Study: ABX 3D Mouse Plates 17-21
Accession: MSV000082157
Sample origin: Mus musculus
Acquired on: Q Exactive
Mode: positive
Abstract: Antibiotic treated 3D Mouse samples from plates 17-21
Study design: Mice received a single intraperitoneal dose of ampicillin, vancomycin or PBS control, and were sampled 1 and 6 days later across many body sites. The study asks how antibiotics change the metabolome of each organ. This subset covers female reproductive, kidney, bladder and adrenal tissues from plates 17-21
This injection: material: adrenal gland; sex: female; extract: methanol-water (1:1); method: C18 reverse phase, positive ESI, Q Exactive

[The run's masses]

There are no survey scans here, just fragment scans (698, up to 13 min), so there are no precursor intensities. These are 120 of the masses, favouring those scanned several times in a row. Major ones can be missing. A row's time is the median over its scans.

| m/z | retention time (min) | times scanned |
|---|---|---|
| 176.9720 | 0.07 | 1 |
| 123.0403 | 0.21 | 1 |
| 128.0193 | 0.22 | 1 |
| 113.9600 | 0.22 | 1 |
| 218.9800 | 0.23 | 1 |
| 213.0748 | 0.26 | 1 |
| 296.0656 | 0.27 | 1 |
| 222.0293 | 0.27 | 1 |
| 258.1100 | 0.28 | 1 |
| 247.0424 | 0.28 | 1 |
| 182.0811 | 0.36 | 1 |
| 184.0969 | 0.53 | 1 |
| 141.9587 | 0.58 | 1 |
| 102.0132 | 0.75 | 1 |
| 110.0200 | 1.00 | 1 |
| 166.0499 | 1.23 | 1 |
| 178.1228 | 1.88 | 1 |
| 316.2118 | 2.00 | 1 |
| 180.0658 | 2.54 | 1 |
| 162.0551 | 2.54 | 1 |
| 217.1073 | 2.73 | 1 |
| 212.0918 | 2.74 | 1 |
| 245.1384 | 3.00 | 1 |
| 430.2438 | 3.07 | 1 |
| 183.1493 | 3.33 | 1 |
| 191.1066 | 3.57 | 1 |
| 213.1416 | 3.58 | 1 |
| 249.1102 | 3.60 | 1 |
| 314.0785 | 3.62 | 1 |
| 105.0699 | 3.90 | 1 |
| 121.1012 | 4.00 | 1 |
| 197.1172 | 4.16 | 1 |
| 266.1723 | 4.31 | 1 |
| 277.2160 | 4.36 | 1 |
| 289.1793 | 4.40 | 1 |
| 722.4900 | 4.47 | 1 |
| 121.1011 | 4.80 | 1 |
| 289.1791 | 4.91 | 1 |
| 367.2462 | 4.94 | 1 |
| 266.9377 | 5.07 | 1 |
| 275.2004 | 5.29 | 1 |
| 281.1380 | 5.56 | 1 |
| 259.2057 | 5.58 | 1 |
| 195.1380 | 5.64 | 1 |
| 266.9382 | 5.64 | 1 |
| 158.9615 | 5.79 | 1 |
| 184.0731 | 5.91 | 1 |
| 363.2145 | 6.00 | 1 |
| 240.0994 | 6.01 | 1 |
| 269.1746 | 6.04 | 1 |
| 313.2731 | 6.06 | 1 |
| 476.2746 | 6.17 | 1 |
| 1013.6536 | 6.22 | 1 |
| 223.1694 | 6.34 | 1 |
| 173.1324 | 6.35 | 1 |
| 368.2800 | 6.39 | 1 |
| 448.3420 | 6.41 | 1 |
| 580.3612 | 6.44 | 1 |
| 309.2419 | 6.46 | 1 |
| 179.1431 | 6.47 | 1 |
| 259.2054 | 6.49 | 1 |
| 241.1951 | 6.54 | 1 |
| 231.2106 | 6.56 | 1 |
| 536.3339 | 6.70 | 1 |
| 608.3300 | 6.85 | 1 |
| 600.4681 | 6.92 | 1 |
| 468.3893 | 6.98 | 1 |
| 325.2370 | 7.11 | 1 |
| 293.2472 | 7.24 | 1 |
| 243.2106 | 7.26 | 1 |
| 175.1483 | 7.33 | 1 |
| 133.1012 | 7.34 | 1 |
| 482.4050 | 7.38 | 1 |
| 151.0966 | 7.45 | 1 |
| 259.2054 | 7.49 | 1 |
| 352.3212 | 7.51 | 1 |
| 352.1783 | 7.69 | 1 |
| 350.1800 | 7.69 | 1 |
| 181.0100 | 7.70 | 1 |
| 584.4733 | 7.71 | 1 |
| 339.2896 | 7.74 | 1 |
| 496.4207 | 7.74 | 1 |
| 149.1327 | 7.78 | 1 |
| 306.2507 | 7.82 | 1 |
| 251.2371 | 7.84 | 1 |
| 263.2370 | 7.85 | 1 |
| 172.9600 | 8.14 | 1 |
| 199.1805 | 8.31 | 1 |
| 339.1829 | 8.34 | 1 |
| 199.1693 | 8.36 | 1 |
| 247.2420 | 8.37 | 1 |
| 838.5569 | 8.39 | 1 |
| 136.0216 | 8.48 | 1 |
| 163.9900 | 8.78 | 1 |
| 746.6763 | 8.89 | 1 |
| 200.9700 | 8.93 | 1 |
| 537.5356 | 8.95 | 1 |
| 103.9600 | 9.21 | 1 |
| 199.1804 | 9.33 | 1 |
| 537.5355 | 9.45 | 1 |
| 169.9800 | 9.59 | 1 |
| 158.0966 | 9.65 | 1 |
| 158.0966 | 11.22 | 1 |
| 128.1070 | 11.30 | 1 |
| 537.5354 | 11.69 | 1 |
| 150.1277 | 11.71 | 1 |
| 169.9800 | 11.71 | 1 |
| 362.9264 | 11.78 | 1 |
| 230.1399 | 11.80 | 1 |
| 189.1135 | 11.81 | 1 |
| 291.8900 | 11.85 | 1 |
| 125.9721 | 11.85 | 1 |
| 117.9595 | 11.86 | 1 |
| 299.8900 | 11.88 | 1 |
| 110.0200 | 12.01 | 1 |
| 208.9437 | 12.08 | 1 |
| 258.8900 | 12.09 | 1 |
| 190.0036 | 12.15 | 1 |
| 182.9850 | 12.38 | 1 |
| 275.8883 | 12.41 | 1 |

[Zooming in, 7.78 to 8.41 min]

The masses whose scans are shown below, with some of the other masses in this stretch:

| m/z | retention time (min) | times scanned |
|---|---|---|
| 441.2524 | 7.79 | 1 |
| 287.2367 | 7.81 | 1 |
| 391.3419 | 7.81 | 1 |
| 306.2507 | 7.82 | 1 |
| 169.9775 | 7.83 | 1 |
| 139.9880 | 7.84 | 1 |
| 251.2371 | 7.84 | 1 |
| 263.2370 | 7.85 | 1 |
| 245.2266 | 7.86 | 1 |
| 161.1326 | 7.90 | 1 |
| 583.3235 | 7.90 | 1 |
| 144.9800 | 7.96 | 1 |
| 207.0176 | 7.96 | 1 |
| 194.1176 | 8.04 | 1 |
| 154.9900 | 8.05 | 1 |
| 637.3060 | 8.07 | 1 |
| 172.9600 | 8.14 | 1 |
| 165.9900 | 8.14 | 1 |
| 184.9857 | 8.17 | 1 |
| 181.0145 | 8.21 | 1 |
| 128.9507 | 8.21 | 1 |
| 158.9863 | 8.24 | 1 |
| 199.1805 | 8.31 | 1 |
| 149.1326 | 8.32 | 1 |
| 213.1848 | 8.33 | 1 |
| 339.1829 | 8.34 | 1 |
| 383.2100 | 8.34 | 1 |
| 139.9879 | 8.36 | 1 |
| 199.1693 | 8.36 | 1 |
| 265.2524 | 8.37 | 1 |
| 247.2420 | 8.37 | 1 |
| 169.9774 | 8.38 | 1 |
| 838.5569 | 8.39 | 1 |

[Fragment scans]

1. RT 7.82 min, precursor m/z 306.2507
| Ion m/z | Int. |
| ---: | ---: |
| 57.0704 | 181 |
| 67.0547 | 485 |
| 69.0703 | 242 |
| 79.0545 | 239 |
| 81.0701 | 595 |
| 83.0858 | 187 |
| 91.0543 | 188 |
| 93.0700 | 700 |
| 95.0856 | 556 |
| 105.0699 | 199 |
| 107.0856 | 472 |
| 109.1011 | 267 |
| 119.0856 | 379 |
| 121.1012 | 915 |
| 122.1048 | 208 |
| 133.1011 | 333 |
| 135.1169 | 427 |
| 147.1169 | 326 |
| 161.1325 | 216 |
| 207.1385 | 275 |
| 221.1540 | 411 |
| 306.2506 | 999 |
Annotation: Ion formula probably C20H33O2+. What was isolated is the M+1 isotope of that ion.

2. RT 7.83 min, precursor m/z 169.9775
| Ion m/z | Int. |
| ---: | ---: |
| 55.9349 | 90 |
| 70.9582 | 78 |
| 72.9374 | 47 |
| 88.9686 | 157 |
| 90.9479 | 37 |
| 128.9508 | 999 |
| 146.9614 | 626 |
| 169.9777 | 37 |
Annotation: Likely inorganic or metal-containing ion.

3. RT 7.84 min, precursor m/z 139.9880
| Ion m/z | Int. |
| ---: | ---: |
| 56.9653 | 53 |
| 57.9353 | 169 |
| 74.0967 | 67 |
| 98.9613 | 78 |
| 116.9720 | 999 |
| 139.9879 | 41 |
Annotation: Likely inorganic or metal-containing ion. A better scan would help confirm this.

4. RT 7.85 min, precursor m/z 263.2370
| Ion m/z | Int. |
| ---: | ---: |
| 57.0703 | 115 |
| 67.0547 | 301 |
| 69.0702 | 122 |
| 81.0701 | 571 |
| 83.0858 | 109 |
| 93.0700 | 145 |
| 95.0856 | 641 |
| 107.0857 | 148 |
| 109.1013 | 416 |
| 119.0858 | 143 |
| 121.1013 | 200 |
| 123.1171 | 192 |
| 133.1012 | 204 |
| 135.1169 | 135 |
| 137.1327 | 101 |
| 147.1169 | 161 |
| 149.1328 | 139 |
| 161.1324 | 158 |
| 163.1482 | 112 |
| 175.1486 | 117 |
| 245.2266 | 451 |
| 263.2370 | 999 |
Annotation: Ion formula C18H31O+; adduct and structure open.
Peaks:
- 57.0703 C4H9+
- 67.0547 C5H7+
- 69.0702 C5H9+
- 81.0701 C6H9+
- 83.0858 C6H11+
- 93.0700 C7H9+
- 95.0856 C7H11+
- 107.0857 C8H11+
- 109.1013 C8H13+
- 119.0858 C9H11+
- 121.1013 C9H13+
- 123.1171 C9H15+
- 133.1012 C10H13+
- 135.1169 C10H15+
- 137.1327 C10H17+
- 147.1169 C11H15+
- 149.1328 C11H17+
- 161.1324 C12H17+
- 163.1482 C12H19+
- 175.1486 C13H19+
- 245.2266 C18H29+
- 263.2370 C18H31O+ (precursor)

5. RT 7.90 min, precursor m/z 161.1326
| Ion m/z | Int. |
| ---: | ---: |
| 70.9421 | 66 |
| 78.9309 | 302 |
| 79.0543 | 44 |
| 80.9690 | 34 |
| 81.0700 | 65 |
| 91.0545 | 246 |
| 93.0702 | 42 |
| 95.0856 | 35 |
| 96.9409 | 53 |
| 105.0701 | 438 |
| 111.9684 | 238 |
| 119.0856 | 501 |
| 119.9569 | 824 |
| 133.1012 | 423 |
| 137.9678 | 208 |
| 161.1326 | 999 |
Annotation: Ion formula C12H17+; adduct and structure open.
Peaks:
- 79.0543 C6H7+
- 81.0700 C6H9+
- 91.0545 C7H7+
- 93.0702 C7H9+
- 95.0856 C7H11+
- 105.0701 C8H9+
- 119.0856 C9H11+
- 133.1012 C10H13+
- 161.1326 C12H17+ (precursor)
Chance of each structure for C12H18O [M+H-H2O]+:
- 0.12 CC1(C)C2CC=C(C3(O)CC3)C1C2
- 0.08 2-ethenyl-6-ethylidenebicyclo[2.2.2]octan-2-ol, C=CC1(O)CC2CCC1C(=CC)C2
- 0.80 other

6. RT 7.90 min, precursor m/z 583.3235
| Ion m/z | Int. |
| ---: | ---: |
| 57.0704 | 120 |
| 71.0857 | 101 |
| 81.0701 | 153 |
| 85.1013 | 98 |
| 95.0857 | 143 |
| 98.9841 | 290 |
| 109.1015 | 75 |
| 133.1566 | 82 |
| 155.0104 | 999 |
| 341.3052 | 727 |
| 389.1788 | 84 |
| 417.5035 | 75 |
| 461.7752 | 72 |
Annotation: Probably LPI 18:0, C27H53O12P, as [M+H-H2O]+.
Peaks:
- 57.0704 C4H9+
- 71.0857 C5H11+
- 81.0701 C6H9+
- 85.1013 C6H13+
- 95.0857 C7H11+
- 98.9841 H4O4P+
- 109.1015 C8H13+
- 155.0104 C3H8O5P+
- 341.3052 C21H41O3+

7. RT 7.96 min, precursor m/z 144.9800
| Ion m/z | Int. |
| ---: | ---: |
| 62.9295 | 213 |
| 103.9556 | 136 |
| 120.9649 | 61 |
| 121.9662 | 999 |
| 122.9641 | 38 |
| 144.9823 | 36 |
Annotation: Likely inorganic or metal-containing ion.

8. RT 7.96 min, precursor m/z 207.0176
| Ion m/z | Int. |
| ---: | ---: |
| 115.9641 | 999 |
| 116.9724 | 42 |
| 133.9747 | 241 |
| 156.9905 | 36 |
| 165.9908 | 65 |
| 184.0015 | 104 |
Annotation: Likely inorganic or metal-containing ion.

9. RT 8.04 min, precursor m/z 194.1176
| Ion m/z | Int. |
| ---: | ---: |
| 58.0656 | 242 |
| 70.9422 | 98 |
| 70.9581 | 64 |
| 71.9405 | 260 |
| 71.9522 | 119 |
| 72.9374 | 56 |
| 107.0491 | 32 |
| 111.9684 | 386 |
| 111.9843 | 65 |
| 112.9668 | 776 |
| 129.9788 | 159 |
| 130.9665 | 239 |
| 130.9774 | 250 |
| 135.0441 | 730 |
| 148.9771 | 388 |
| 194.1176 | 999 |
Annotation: Ion formula C11H16NO2+; adduct and structure open. Much of the strong signal is not assigned to this ion.

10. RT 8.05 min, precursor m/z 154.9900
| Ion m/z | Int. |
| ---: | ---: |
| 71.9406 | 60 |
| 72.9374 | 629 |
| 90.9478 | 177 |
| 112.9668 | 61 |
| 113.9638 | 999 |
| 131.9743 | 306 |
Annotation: Likely inorganic or metal-containing ion.

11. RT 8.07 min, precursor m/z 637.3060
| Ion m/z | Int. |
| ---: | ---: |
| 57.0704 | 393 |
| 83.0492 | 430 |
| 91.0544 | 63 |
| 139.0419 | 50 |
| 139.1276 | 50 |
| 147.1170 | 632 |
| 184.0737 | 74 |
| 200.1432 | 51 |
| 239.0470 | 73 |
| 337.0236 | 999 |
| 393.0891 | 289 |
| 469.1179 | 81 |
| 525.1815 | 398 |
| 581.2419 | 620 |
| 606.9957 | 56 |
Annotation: Ion formula probably C33H51O8P2+.
Peaks:
- 57.0704 C4H9+
- 83.0492 C5H7O+
- 91.0544 C7H7+
- 147.1170 C11H15+
- 239.0470 C11H12O4P+
- 337.0236 C11H15O8P2+
- 469.1179 C21H27O8P2+
- 525.1815 C25H35O8P2+
- 581.2419 C29H43O8P2+
Chance of each structure for C33H50O8P2 [M+H]+:
- 0.49 CC(C)(C)c1ccc(OP2(=O)OCC3(CO2)COP(=O)(Oc2ccc(C(C)(C)C)cc2C(C)(C)C)OC3)c(C(C)(C)C)c1
- 0.51 other

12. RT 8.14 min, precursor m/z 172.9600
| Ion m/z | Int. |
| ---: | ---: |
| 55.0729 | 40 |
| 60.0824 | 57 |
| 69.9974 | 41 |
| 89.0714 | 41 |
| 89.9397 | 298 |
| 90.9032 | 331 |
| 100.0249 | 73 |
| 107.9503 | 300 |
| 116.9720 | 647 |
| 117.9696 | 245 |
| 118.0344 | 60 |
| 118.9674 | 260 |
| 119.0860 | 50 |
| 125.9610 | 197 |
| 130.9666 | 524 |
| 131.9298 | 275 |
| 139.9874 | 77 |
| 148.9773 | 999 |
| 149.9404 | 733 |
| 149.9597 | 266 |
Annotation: Likely inorganic or metal-containing ion.

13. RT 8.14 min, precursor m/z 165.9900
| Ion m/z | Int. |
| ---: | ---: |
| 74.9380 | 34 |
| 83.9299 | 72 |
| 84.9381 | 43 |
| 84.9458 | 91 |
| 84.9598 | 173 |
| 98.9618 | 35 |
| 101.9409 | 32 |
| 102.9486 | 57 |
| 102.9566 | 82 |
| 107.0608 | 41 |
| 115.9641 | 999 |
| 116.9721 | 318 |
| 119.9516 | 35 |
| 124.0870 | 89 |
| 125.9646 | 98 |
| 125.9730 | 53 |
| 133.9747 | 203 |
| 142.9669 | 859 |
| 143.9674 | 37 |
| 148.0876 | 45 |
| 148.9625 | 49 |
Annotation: Likely inorganic or metal-containing ion.

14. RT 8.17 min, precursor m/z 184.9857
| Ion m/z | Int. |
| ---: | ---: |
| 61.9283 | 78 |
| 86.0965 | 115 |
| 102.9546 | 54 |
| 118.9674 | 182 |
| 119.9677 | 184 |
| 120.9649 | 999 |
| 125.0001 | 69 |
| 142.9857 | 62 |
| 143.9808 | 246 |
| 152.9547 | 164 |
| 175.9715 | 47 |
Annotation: Likely inorganic or metal-containing ion.

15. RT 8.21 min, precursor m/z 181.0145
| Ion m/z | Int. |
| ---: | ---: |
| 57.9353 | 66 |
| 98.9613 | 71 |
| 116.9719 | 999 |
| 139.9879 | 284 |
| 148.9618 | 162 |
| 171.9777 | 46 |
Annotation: Likely inorganic or metal-containing ion.

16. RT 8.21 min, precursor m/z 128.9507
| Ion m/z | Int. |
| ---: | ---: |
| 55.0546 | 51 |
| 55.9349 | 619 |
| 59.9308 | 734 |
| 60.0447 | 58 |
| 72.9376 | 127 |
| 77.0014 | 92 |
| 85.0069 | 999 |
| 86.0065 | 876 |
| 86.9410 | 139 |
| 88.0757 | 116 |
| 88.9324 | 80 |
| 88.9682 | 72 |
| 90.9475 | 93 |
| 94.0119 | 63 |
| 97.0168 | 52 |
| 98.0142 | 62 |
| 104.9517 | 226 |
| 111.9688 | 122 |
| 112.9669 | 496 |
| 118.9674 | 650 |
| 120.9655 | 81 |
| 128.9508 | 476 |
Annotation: Likely inorganic or metal-containing ion. A better scan would help confirm this.

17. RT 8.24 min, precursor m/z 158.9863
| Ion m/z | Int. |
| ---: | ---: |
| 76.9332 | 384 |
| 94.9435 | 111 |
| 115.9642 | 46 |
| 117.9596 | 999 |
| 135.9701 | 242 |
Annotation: Likely inorganic or metal-containing ion.

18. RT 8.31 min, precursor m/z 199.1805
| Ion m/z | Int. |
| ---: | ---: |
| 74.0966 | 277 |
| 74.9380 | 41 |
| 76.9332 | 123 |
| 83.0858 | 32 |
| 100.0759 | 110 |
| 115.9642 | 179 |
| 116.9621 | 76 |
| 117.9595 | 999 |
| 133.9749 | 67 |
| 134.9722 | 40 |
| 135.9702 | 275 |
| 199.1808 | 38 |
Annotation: Likely formula C11H22N2O ([M+H]+, ion C11H23N2O+). Much of the strong signal is not assigned to this ion.

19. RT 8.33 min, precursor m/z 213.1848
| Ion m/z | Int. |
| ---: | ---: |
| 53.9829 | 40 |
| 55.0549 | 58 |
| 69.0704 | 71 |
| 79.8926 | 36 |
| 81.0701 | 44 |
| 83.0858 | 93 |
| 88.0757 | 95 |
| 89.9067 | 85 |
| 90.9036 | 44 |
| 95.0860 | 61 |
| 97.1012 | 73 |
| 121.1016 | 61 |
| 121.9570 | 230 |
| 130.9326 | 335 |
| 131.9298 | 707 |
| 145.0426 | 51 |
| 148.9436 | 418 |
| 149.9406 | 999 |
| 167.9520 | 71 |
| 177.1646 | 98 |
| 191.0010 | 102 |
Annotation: Ion formula probably C13H25O2+. Much of the strong signal is not assigned to this ion.

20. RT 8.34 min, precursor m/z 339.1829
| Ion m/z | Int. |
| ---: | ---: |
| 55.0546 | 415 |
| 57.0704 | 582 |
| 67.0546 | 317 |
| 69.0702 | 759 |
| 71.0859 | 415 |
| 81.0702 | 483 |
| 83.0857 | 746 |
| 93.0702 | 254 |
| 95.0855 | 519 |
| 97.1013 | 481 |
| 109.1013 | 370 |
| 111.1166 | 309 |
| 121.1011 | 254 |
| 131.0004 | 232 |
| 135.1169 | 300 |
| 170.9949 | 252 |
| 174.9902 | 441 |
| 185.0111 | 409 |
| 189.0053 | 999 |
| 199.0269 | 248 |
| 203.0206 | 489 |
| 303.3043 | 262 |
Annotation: Small ions: 135.1169 C10H15+, 121.1011 C9H13+, 111.1166 C8H15+, 109.1013 C8H13+, 97.1013 C7H13+, 95.0855 C7H11+, 93.0702 C7H9+, 83.0857 C6H11+, 81.0702 C6H9+, 71.0859 C5H11+, 69.0702 C5H9+, 67.0546 C5H7+, 57.0704 C4H9+, 55.0546 C4H7+.

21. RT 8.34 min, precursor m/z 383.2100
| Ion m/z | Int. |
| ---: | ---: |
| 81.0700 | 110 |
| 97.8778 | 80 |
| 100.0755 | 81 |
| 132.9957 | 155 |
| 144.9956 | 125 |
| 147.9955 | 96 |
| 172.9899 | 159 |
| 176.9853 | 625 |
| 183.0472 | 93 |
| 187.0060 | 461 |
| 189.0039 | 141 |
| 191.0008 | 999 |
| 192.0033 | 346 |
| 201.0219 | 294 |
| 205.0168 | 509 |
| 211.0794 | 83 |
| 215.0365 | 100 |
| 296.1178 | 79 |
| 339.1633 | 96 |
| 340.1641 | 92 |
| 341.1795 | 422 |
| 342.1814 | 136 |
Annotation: Small ions: 100.0755 C5H10NO+, 81.0700 C6H9+. Tentative formulas, best first: C17H35O7S+, score 0.21.

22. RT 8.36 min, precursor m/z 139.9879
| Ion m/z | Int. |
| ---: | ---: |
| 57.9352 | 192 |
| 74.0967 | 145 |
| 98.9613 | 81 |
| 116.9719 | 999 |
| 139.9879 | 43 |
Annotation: Likely inorganic or metal-containing ion.

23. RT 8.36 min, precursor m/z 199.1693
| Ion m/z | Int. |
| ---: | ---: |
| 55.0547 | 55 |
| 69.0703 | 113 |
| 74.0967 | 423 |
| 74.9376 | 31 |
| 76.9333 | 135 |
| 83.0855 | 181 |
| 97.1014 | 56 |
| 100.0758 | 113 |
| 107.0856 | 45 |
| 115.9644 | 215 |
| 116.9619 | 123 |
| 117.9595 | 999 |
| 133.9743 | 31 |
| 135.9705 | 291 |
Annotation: Likely formula C12H22O2 ([M+H]+, ion C12H23O2+). Much of the strong signal is not assigned to this ion.

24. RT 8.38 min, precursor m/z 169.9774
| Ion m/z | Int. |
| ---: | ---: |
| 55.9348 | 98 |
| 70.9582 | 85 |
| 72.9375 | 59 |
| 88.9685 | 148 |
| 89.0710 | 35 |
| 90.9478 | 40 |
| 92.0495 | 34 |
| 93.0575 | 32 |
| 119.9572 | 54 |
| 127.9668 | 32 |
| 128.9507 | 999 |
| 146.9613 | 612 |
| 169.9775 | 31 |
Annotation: Likely inorganic or metal-containing ion.

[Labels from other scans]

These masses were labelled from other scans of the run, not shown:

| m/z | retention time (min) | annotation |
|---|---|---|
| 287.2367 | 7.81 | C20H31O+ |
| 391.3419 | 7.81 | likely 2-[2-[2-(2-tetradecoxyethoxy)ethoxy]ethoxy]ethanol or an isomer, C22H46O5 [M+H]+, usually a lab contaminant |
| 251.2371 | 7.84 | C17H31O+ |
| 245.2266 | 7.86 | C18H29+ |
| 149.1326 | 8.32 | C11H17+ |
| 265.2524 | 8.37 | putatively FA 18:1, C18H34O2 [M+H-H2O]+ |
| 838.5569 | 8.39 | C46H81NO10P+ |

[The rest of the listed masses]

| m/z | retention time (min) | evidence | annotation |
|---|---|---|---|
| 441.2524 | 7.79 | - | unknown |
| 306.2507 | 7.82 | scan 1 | perhaps an isotope peak of C20H33O2+ |
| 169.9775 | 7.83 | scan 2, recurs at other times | probably an inorganic or metal-containing ion (perhaps background, or a peak's tail) |
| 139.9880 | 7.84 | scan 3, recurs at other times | probably an inorganic or metal-containing ion (perhaps background, or a peak's tail) |
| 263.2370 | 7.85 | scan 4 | C18H31O+ |
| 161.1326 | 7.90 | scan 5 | C12H17+ |
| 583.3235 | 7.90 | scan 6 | likely LPI 18:0, C27H53O12P [M+H-H2O]+ |
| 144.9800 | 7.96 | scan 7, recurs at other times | probably an inorganic or metal-containing ion (perhaps background, or a peak's tail) |
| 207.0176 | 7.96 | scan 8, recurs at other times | probably an inorganic or metal-containing ion (perhaps background, or a peak's tail) |
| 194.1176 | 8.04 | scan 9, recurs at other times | probably C11H16NO2+ (the spectrum may be mixed) (perhaps background, or a peak's tail) |
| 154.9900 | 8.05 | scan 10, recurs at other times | probably an inorganic or metal-containing ion (perhaps background, or a peak's tail) |
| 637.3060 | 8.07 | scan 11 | tentatively C33H51O8P2+ |
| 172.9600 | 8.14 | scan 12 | probably an inorganic or metal-containing ion |
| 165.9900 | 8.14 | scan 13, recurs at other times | probably an inorganic or metal-containing ion (perhaps background, or a peak's tail) |
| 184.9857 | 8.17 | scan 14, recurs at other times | probably an inorganic or metal-containing ion (perhaps background, or a peak's tail) |
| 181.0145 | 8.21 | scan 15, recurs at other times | probably an inorganic or metal-containing ion (perhaps background, or a peak's tail) |
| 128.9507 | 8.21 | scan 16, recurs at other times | probably an inorganic or metal-containing ion (perhaps background, or a peak's tail) |
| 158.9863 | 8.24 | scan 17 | probably an inorganic or metal-containing ion |
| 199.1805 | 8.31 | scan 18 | probably C11H22N2O [M+H]+ (the spectrum may be mixed) |
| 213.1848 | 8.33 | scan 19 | tentatively C13H25O2+ (the spectrum may be mixed) |
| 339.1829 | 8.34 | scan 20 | unknown |
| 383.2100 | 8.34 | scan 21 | unknown |
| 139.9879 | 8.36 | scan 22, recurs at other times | probably an inorganic or metal-containing ion (perhaps background, or a peak's tail) |
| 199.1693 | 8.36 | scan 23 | probably C12H22O2 [M+H]+ (the spectrum may be mixed) |
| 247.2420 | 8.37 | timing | probably [M+H-2H2O]+ of the molecule that gives 265.2524 (putatively FA 18:1) |
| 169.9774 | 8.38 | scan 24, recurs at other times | probably an inorganic or metal-containing ion (perhaps background, or a peak's tail) |

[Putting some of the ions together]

- At 8.37 min, 2 masses probably come from one molecule, putatively FA 18:1 (C18H34O2): 265.2524 [M+H-H2O]+ and 247.2420 [M+H-2H2O]+.